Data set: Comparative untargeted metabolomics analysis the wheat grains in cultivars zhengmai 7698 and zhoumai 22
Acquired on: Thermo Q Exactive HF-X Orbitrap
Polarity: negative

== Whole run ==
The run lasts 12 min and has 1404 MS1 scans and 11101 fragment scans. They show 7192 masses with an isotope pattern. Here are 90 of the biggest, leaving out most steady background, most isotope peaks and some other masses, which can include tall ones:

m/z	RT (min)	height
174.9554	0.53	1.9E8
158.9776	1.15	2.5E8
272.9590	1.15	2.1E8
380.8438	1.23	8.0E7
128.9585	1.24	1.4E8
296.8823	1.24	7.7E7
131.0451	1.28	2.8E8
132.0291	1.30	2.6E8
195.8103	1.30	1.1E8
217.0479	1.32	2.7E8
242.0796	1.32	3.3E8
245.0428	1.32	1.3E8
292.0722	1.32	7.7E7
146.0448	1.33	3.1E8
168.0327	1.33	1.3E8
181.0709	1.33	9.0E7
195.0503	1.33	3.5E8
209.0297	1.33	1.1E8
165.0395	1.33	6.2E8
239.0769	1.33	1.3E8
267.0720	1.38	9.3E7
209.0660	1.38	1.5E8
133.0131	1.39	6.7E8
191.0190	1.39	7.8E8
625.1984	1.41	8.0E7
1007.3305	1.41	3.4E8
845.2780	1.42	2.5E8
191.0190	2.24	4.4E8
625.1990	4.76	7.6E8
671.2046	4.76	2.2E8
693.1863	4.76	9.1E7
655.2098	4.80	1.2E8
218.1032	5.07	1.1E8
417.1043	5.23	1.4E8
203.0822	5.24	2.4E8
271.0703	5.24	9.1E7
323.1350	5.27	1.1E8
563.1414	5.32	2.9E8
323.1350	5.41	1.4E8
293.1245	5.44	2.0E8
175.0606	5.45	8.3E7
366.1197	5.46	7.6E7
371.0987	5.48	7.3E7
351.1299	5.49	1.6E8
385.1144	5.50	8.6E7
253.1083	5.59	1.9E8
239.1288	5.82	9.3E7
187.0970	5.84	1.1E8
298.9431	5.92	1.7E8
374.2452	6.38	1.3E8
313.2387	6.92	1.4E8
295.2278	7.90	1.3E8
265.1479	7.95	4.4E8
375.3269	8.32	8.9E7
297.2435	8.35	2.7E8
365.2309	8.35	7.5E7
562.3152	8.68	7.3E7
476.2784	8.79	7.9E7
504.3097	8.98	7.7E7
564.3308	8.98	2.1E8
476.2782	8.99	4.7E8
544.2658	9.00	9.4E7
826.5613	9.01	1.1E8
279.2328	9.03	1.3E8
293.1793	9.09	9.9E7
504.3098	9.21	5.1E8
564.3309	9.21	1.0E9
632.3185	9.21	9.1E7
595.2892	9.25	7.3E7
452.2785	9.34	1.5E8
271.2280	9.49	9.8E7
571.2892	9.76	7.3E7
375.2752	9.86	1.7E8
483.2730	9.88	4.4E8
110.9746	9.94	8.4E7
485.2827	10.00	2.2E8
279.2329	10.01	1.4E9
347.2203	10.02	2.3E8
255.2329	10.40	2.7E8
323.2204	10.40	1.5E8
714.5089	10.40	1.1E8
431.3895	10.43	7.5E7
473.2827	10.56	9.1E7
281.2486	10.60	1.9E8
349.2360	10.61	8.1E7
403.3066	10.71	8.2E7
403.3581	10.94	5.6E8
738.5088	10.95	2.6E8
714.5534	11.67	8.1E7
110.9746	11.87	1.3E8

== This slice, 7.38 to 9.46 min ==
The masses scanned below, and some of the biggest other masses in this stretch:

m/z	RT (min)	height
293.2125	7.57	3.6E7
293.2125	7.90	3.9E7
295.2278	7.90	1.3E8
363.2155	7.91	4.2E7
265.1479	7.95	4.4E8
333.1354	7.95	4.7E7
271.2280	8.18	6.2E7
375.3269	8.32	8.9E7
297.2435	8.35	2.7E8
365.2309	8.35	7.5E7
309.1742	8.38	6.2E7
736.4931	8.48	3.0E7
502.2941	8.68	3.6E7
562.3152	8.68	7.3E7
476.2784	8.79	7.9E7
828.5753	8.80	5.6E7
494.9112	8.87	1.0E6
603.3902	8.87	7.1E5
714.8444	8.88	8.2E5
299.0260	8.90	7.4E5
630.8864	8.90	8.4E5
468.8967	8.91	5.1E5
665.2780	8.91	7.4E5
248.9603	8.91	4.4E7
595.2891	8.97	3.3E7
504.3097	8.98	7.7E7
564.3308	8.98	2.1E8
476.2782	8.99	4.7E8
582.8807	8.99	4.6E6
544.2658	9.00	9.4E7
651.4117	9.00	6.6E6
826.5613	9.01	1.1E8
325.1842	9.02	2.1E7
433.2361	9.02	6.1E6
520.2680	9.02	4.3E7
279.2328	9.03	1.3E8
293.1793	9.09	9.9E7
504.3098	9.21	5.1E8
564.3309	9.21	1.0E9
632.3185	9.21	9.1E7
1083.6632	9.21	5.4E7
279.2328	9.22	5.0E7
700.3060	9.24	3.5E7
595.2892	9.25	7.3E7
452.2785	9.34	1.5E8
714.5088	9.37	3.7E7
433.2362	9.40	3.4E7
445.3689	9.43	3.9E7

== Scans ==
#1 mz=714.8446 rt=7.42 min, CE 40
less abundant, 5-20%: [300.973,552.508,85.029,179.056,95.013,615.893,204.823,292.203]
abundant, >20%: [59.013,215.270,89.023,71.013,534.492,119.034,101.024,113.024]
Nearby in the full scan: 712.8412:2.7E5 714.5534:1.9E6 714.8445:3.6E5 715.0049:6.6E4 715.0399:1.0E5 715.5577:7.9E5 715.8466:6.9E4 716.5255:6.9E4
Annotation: No confident formula. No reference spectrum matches. The spectrum may be mixed.

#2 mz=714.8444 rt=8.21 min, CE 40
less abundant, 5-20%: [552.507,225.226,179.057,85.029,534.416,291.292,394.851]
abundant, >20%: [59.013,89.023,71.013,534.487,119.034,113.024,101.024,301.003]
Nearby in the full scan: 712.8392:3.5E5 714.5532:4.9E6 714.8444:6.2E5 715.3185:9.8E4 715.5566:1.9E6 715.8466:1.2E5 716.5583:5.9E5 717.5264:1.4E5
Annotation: No confident formula. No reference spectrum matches. The spectrum may be mixed.

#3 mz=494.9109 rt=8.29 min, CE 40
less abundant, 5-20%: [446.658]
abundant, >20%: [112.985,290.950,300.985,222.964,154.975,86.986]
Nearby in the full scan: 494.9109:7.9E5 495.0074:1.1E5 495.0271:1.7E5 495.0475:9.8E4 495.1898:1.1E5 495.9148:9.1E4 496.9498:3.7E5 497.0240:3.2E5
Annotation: Likely inorganic or metal-containing ion. (p = 0.80)

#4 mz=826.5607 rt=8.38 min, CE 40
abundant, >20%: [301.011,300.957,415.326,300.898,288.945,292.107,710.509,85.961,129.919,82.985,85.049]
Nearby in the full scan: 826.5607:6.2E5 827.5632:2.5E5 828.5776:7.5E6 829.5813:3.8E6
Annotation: Tentative composition C45H81NO10P-.

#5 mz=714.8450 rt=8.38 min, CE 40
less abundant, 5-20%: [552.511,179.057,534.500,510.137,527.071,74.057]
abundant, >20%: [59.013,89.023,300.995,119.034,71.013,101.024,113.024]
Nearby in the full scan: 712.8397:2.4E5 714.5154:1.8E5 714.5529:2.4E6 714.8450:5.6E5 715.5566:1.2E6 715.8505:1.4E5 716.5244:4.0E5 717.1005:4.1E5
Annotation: No confident formula. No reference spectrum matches. The spectrum may be mixed.

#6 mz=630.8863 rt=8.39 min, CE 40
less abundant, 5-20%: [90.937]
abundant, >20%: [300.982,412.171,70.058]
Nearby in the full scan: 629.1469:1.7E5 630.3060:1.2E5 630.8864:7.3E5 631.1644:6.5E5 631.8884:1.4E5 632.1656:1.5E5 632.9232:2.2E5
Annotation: Likely inorganic or metal-containing ion. (p = 0.65) The spectrum may be mixed.

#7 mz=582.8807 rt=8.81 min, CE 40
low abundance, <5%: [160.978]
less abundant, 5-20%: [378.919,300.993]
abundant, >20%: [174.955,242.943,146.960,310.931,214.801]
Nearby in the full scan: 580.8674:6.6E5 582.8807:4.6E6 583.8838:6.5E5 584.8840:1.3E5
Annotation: Likely inorganic or metal-containing ion. (p = 0.80)

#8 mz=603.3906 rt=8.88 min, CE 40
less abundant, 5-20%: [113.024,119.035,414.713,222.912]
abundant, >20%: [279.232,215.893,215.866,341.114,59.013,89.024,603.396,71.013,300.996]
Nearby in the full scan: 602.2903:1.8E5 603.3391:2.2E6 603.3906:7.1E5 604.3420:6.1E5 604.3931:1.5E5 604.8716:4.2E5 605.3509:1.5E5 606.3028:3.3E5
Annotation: No confident formula. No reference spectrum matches. The spectrum may be mixed.

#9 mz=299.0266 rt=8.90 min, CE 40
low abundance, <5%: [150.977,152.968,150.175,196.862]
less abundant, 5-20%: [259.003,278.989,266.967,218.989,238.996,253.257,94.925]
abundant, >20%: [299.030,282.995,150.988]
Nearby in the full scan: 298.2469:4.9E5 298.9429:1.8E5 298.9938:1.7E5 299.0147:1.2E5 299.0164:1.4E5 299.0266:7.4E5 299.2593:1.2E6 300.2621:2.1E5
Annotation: Ranked ion formulas (unconfirmed): C9H7N4O8- 0.19. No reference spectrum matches. The spectrum may be mixed.

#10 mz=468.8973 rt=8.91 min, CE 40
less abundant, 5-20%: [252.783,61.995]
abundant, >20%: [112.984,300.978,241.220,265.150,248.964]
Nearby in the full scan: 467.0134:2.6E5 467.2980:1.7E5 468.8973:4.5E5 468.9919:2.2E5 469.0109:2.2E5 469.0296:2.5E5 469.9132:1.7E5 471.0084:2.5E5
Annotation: Likely inorganic or metal-containing ion. (p = 0.65) The spectrum may be mixed.

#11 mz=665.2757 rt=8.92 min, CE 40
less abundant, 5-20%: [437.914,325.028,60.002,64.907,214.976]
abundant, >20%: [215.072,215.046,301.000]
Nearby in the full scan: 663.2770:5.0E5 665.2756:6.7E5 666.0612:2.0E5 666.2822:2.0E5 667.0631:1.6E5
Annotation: Ranked ion formulas (unconfirmed): C32H45N2O11S- 0.14. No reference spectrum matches.

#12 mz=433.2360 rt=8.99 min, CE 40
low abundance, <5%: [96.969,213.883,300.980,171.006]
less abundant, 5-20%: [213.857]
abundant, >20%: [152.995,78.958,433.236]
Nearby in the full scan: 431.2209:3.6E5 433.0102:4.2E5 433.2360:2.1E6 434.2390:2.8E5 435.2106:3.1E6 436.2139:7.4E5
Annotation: Ion formula C21H38O7P-; adduct and structure open. (p = 1.00). Likely class: Glycerophospholipids.
Peaks:
  m/z 78.958 O3P-
  m/z 152.995 C3H6O5P-
  m/z 433.236 C21H38O7P- precursor

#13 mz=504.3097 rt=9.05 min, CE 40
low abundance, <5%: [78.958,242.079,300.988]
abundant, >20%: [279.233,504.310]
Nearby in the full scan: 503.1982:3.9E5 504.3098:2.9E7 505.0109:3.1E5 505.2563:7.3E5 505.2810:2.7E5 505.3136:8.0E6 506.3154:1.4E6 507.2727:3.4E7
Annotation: Ion formula C25H47NO7P-; adduct and structure open. Another ion of the same compound would help confirm this.

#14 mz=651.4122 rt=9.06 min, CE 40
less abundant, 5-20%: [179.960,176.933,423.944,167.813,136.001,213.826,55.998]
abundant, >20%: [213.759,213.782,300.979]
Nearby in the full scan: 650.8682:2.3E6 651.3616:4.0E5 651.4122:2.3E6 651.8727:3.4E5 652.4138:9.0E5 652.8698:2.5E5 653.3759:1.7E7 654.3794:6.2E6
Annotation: Tentative composition C36H59O10-. Much of the strong signal is not assigned to this ion. The spectrum may be mixed.

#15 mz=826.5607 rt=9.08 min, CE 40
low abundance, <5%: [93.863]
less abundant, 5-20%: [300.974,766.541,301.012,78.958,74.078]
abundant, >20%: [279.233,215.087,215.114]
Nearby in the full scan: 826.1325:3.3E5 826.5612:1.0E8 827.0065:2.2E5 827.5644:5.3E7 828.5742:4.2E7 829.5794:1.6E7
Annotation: Tentative composition C45H81NO10P-.

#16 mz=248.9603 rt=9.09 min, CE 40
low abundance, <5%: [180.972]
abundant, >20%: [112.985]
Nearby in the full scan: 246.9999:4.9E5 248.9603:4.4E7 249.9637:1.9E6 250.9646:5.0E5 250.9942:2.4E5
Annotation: Reads as salt cluster ion (C4O4F6Na-). (p = 0.97)

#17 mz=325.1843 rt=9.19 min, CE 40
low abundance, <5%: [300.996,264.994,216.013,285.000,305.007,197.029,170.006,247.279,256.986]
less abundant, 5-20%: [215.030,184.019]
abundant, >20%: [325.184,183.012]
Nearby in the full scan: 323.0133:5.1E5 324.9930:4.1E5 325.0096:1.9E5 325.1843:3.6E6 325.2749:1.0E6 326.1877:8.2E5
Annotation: Ranked ion formulas (unconfirmed): C18H29O3S- 0.10. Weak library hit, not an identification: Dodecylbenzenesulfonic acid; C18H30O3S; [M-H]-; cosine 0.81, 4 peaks.

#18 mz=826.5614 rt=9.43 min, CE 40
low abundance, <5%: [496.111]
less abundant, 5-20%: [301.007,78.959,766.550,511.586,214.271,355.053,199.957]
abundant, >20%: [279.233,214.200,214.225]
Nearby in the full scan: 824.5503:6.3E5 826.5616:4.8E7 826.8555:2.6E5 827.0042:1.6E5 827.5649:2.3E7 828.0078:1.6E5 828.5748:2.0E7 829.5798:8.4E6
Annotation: Ion formula C45H81NO10P-; adduct and structure open.

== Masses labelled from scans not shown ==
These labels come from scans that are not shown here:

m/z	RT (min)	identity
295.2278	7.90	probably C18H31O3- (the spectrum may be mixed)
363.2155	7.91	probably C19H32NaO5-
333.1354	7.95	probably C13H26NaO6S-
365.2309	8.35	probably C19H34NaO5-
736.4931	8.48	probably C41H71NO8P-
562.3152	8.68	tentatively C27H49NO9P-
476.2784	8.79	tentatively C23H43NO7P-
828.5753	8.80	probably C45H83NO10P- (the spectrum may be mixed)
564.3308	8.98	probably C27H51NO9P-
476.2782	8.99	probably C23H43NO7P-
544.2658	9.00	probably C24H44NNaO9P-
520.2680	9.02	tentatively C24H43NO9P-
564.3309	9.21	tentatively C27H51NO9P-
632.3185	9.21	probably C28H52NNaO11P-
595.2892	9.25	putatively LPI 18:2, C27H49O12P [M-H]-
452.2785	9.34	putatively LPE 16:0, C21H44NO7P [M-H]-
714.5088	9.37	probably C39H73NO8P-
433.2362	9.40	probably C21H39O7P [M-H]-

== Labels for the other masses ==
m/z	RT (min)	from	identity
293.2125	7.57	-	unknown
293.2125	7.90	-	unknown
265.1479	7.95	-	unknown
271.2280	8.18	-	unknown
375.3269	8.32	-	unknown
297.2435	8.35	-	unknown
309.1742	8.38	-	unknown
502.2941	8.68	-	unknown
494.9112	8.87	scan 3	probably an inorganic or metal-containing ion
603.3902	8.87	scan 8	unknown
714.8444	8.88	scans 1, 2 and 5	unknown
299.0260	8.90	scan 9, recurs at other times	unknown (perhaps background, or a peak's tail)
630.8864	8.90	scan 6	probably an inorganic or metal-containing ion
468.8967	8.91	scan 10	probably an inorganic or metal-containing ion
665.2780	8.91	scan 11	unknown
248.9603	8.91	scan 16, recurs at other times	probably a salt cluster ion (perhaps background, or a peak's tail)
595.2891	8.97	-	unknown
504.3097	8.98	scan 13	probably C25H47NO7P-
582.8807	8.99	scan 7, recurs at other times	probably an inorganic or metal-containing ion (perhaps background, or a peak's tail)
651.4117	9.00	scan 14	tentatively C36H59O10- (the spectrum may be mixed)
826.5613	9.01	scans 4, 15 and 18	tentatively C45H81NO10P-
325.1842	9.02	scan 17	unknown
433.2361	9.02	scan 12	C21H38O7P-
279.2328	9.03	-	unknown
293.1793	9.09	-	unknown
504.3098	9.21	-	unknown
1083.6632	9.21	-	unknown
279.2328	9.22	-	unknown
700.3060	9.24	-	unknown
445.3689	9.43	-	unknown